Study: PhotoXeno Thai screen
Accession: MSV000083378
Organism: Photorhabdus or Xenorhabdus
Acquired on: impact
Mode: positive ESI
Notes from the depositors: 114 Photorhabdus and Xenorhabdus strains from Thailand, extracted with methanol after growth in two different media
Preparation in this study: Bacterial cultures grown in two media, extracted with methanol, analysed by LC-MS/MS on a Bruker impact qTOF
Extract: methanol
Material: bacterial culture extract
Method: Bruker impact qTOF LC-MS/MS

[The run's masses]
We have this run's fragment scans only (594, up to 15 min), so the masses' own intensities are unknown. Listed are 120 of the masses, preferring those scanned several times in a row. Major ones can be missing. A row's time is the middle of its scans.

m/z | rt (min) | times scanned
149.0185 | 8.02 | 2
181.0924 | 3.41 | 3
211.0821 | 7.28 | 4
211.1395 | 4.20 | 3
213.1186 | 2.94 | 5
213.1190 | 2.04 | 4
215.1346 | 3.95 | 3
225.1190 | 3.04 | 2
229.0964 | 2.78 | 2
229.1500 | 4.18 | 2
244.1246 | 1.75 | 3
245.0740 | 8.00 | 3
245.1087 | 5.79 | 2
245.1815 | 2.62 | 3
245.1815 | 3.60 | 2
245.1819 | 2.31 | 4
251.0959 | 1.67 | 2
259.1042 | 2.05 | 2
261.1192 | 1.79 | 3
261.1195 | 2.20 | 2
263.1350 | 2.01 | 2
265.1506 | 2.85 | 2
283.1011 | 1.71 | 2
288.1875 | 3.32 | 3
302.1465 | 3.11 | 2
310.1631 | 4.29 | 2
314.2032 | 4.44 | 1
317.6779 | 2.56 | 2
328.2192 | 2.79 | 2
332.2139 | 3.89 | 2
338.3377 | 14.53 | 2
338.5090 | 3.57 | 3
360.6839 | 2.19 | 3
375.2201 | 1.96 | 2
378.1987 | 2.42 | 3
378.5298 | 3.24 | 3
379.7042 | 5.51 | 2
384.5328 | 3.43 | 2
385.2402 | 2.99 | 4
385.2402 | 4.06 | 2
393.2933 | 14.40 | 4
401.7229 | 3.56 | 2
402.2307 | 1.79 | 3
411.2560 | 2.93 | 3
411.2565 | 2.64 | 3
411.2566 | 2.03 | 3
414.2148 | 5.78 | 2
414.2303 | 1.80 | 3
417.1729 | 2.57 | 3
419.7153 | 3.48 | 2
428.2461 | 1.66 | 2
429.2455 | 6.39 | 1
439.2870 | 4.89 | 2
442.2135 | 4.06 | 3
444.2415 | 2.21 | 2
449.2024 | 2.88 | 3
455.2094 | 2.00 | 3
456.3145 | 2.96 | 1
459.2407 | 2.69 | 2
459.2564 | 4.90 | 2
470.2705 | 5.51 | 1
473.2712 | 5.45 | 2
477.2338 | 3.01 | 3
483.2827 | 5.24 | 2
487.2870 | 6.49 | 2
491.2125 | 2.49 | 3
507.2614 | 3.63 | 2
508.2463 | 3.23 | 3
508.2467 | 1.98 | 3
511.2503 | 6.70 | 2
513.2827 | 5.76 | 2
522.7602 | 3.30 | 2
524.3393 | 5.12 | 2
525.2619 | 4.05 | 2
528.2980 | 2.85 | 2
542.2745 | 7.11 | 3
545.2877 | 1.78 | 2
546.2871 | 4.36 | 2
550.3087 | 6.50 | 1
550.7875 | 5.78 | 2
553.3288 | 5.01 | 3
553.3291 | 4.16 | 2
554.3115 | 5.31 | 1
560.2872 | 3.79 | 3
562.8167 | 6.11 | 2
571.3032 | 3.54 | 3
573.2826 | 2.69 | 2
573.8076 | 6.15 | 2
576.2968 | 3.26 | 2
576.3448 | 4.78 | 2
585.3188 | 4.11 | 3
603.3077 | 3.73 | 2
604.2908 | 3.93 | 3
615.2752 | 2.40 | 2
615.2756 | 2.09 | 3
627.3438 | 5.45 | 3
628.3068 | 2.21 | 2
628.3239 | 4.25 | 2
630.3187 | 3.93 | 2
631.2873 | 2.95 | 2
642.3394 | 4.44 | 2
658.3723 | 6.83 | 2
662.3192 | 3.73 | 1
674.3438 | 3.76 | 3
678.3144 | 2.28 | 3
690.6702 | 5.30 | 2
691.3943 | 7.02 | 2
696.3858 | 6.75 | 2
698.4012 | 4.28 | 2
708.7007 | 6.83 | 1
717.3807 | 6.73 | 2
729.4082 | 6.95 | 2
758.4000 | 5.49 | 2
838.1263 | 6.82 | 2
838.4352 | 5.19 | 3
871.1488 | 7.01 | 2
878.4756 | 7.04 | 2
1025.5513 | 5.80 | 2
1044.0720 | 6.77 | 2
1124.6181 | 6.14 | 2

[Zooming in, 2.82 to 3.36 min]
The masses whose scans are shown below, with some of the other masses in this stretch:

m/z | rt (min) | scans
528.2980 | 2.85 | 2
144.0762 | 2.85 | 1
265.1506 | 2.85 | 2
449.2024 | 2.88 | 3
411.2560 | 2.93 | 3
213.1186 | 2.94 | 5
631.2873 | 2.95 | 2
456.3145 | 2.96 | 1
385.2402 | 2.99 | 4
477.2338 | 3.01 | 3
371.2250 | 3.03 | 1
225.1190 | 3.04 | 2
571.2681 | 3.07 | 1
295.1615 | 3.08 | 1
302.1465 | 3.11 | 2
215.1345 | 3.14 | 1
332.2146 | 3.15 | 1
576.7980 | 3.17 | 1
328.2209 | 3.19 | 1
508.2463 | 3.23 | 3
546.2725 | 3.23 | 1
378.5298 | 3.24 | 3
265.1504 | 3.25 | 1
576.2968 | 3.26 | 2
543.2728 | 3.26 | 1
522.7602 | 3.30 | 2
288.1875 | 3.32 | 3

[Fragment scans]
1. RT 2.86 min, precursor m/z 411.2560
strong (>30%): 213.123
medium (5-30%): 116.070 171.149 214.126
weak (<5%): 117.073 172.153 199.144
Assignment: Likely CC(C)C(N)C(=O)NC(C(=O)N1CCCC1C(=O)N1CCCC1C(=O)O)C(C)C or a close isomer (C20H34N4O5, [M+H]+). Likely class: Polypeptides.
Peak assignments:
- m/z 213.123 C10H17N2O3+ loss of C10H18N2O2
- m/z 171.149 C9H19N2O+
- m/z 116.070 C5H10NO2+

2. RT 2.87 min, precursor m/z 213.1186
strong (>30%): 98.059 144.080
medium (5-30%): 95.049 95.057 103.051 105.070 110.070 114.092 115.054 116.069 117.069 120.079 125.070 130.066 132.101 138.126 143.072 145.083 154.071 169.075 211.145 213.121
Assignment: By mass alone: 116.069 C5H10NO2+.

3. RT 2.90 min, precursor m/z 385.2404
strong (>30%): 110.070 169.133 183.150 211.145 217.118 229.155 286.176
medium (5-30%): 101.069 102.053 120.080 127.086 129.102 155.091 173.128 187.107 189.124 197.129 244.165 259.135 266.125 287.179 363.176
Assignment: Ion C18H33N4O5+, likely [M+H]+ of C18H32N4O5; structure open. Likely class: Polypeptides.
Peak assignments:
- m/z 286.176 C13H24N3O4+ loss of C5H9NO
- m/z 244.165 C11H22N3O3+ loss of C7H11NO2
- m/z 217.118 C9H17N2O4+ loss of C9H16N2O
- m/z 189.124 C8H17N2O3+ loss of C10H16N2O2
- m/z 187.107 C8H15N2O3+ loss of C10H18N2O2
- m/z 173.128 C8H17N2O2+
- m/z 169.133 C9H17N2O+
- m/z 155.091 C6H11N4O+
- m/z 127.086 C6H11N2O+
- m/z 110.070 C5H8N3+
- m/z 102.053 C4H8NO2+
- m/z 101.069 C4H9N2O+

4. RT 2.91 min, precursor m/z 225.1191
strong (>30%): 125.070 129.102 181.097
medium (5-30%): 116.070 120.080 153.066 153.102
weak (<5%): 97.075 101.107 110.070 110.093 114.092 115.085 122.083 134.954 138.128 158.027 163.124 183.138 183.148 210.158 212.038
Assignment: Ion formula probably C11H17N2O3+. This scan alone may not settle the call.
Peak assignments:
- m/z 181.097 C9H13N2O2+ loss of C2H4O
- m/z 153.102 C8H13N2O+ loss of C3H4O2
- m/z 153.066 C7H9N2O2+ loss of C4H8O
- m/z 125.070 C6H9N2O+ loss of C5H8O2
- m/z 116.070 C5H10NO2+ loss of C6H7NO

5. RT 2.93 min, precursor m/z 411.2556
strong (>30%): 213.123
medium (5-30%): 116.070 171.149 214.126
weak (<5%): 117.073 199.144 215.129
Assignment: Likely CC(C)C(N)C(=O)NC(C(=O)N1CCCC1C(=O)N1CCCC1C(=O)O)C(C)C or a close isomer (C20H34N4O5, [M+H]+). Likely class: Polypeptides.
Peak assignments:
- m/z 213.123 C10H17N2O3+ loss of C10H18N2O2
- m/z 171.149 C9H19N2O+
- m/z 116.070 C5H10NO2+

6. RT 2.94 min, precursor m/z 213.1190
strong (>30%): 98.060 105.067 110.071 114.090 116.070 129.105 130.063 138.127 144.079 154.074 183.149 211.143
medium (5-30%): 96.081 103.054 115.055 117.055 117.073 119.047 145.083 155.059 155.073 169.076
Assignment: By mass alone: 116.070 C5H10NO2+, 96.081 C6H10N+.

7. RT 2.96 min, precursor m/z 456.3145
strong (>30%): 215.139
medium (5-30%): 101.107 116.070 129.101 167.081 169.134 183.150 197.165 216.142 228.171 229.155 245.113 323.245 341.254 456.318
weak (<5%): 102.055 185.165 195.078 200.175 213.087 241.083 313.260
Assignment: Ion C22H42N5O5+, likely [M+H]+ of C22H41N5O5; structure open.
Peak assignments:
- m/z 456.318 precursor
- m/z 341.254 C17H33N4O3+ loss of C5H9NO2
- m/z 323.245 C17H31N4O2+ loss of C5H11NO3
- m/z 200.175 C10H22N3O+
- m/z 197.165 C11H21N2O+
- m/z 169.134 C9H17N2O+
- m/z 167.081 C8H11N2O2+
- m/z 116.070 C5H10NO2+
- m/z 101.107 C5H13N2+

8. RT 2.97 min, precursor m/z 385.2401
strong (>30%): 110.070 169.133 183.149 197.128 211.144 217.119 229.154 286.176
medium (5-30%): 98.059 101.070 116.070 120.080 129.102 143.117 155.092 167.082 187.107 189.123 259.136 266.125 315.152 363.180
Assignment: Ion C18H33N4O5+, likely [M+H]+ of C18H32N4O5; structure open. Likely class: Polypeptides.
Peak assignments:
- m/z 286.176 C13H24N3O4+ loss of C5H9NO
- m/z 259.136 C10H19N4O4+ loss of C8H14O
- m/z 217.119 C9H17N2O4+ loss of C9H16N2O
- m/z 211.144 C11H19N2O2+ loss of C7H14N2O3
- m/z 197.128 C10H17N2O2+ loss of C8H16N2O3
- m/z 189.123 C8H17N2O3+ loss of C10H16N2O2
- m/z 187.107 C8H15N2O3+ loss of C10H18N2O2
- m/z 169.133 C9H17N2O+
- m/z 167.082 C8H11N2O2+
- m/z 155.092 C6H11N4O+
- m/z 143.117 C7H15N2O+
- m/z 116.070 C5H10NO2+
- m/z 110.070 C5H8N3+
- m/z 101.070 C4H9N2O+
- m/z 98.059 C5H8NO+

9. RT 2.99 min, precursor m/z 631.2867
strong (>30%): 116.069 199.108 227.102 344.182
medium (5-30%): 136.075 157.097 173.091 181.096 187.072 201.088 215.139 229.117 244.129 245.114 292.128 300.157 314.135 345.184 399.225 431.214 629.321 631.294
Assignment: By mass alone: 116.069 C5H10NO2+.

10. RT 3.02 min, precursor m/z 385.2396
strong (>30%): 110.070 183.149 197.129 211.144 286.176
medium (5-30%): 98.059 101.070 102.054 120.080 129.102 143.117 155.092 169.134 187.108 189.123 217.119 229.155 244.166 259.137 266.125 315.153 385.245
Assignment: Ion C18H33N4O5+, likely [M+H]+ of C18H32N4O5; structure open. Likely class: Polypeptides.
Peak assignments:
- m/z 385.245 precursor
- m/z 286.176 C13H24N3O4+ loss of C5H9NO
- m/z 259.137 C10H19N4O4+ loss of C8H14O
- m/z 217.119 C9H17N2O4+ loss of C9H16N2O
- m/z 211.144 C11H19N2O2+ loss of C7H14N2O3
- m/z 197.129 C10H17N2O2+ loss of C8H16N2O3
- m/z 189.123 C8H17N2O3+ loss of C10H16N2O2
- m/z 187.108 C8H15N2O3+ loss of C10H18N2O2
- m/z 169.134 C9H17N2O+
- m/z 155.092 C6H11N4O+
- m/z 143.117 C7H15N2O+
- m/z 110.070 C5H8N3+
- m/z 102.054 C4H8NO2+
- m/z 101.070 C4H9N2O+
- m/z 98.059 C5H8NO+

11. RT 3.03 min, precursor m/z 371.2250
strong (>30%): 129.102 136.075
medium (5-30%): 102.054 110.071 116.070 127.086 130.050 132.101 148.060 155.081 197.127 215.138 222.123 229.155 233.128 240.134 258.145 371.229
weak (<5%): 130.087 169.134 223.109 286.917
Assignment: By mass alone: 116.070 C5H10NO2+, 102.054 C4H8NO2+.

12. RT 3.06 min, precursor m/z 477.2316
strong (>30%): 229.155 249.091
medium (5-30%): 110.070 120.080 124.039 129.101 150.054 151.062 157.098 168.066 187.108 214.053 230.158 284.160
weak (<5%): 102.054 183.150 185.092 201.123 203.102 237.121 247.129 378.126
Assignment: Ion C20H37N4O7S+, likely [M+H]+ of C20H36N4O7S; structure open.
Chance of each structure for C20H36N4O7S [M+H]+:
- CCC(C)C(NC(=O)C1CCCN1C(=O)C(CCS(C)=O)NC(=O)C(N)C(C)O)C(=O)O (in silico) 0.08
- CC(C)CC(NC(=O)C1CCCN1C(=O)C(CCS(C)=O)NC(=O)C(N)C(C)O)C(=O)O (in silico) 0.03
- none of these 0.89
Peak assignments:
- m/z 214.053 C9H12NO3S+
- m/z 203.102 C8H15N2O4+
- m/z 201.123 C9H17N2O3+
- m/z 187.108 C8H15N2O3+
- m/z 185.092 C8H13N2O3+
- m/z 168.066 C8H10NO3+
- m/z 157.098 C7H13N2O2+
- m/z 150.054 C8H8NO2+
- m/z 124.039 C6H6NO2+
- m/z 110.070 C5H8N3+

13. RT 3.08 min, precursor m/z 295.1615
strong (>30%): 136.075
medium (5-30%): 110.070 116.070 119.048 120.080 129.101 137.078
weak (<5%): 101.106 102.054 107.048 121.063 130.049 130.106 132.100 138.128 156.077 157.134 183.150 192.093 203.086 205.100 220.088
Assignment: Level 3: related to the [M+H]+ ion of Phenylalanylisoleucine, CCC(C)C(NC(=O)C(N)Cc1ccccc1)C(=O)O, with +O (+15.9949 Da). Formula C15H22N2O4, [M+H]+. The scaffold is a hypothesis.
Peak assignments:
- m/z 136.075 C8H10NO+ loss of C7H13NO3
- m/z 132.100 C6H14NO2+ loss of C9H9NO2
- m/z 119.048 C8H7O+ loss of C7H16N2O3
- m/z 107.048 C7H7O+ loss of C8H16N2O3

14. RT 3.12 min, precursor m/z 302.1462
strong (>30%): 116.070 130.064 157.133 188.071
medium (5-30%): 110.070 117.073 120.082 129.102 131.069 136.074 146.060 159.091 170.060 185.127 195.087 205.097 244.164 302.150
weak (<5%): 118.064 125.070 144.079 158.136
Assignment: By mass alone: 116.070 C5H10NO2+. Candidate ion formulas, none certain: C16H20N3O3+, score 0.12.

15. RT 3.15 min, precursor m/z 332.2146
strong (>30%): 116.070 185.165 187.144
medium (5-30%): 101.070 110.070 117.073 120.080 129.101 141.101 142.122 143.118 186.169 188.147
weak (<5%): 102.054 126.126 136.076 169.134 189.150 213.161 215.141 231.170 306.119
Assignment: By mass alone: 116.070 C5H10NO2+, 101.070 C4H9N2O+. Candidate ion formulas, none certain: C15H30N3O5+, score 0.14.

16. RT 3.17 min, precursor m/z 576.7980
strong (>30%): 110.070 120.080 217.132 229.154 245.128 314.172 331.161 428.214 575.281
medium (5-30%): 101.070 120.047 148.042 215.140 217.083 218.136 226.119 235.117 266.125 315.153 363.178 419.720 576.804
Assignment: By mass alone: 101.070 C4H9N2O+.

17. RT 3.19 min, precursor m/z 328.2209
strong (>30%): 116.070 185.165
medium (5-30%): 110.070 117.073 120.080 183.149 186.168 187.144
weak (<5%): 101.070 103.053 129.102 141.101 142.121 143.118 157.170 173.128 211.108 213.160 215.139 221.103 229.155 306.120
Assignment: Ion C16H30N3O4+, likely [M+H]+ of C16H29N3O4; structure open. Likely class: Carboxylic acids and derivatives.
Chance of each structure for C16H29N3O4 [M+H]+:
- Val-Leu-Pro, CC(C)CC(NC(=O)C(N)C(C)C)C(=O)N1CCCC1C(=O)O 0.11
- Val-Ile-Pro, CCC(C)C(NC(=O)C(N)C(C)C)C(=O)N1CCCC1C(=O)O 0.10
- Ile-Val-Pro, CCC(C)C(N)C(=O)NC(C(=O)N1CCCC1C(=O)O)C(C)C 0.05
- none of these 0.74
Peak assignments:
- m/z 213.160 C11H21N2O2+ loss of C5H9NO2
- m/z 187.144 C9H19N2O2+ loss of C7H11NO2
- m/z 185.165 C10H21N2O+ loss of C6H9NO3
- m/z 116.070 C5H10NO2+
- m/z 110.070 C5H8N3+

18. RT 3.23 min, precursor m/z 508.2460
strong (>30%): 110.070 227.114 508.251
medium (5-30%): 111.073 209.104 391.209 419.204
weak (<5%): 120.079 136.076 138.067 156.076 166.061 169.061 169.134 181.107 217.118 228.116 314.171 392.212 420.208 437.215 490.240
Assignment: Ion C22H34N7O7+, likely [M+H]+ of C22H33N7O7; structure open.
Chance of each structure for C22H33N7O7 [M+H]+:
- CCC(C)C(NC(=O)CNC(=O)C1CCC(=O)N1)C(=O)NC(Cc1cnc[nH]1)C(=O)NC(C)C(=O)O (in silico) 0.21
- none of these 0.79
Peak assignments:
- m/z 508.251 precursor
- m/z 419.204 C19H27N6O5+ loss of C3H7NO2
- m/z 391.209 C18H27N6O4+ loss of C4H7NO3
- m/z 110.070 C5H8N3+

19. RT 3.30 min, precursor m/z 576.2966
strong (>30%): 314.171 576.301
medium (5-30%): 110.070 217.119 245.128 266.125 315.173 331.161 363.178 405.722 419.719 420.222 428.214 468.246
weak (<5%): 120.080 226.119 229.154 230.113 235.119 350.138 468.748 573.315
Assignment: Ion formula probably C28H42N5O8+. This scan alone may not settle the call.
Peak assignments:
- m/z 576.301 precursor
- m/z 245.128 C14H17N2O2+
- m/z 230.113 C9H16N3O4+
- m/z 110.070 C5H8N3+

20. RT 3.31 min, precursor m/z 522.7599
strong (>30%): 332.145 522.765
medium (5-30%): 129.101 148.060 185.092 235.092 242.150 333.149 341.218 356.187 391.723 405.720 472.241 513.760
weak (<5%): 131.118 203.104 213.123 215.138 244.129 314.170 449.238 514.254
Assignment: Not annotated.

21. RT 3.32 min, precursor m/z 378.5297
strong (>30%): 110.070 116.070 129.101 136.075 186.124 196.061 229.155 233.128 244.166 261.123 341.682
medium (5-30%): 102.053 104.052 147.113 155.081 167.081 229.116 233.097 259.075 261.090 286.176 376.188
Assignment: By mass alone: 116.070 C5H10NO2+, 102.053 C4H8NO2+.

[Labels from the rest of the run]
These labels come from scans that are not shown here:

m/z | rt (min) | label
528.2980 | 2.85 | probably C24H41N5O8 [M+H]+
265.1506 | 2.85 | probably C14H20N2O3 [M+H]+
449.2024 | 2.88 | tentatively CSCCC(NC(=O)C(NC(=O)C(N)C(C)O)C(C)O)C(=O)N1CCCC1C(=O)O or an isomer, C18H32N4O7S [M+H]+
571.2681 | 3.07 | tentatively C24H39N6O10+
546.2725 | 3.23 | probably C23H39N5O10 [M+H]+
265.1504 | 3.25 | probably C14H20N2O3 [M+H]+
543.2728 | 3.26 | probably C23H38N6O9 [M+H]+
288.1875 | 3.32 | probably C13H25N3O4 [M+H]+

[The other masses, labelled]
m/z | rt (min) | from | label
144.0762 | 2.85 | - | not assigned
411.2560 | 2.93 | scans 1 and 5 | likely CC(C)C(N)C(=O)NC(C(=O)N1CCCC1C(=O)N1CCCC1C(=O)O)C(C)C or an isomer, C20H34N4O5 [M+H]+
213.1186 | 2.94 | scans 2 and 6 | not assigned
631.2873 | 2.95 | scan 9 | not assigned
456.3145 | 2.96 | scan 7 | probably C22H41N5O5 [M+H]+
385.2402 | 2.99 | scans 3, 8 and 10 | probably C18H32N4O5 [M+H]+
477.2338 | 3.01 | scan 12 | probably C20H36N4O7S [M+H]+
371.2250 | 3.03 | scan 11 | not assigned
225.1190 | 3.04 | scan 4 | tentatively C11H17N2O3+
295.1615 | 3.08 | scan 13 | probably C15H22N2O4 [M+H]+
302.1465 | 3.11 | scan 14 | not assigned
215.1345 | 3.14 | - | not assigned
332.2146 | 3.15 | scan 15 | not assigned
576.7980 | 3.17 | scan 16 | not assigned
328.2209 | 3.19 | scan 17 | probably C16H29N3O4 [M+H]+
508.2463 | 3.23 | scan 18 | probably C22H33N7O7 [M+H]+
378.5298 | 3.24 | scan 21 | not assigned
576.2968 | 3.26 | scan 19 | tentatively C28H42N5O8+
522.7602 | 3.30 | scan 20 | not assigned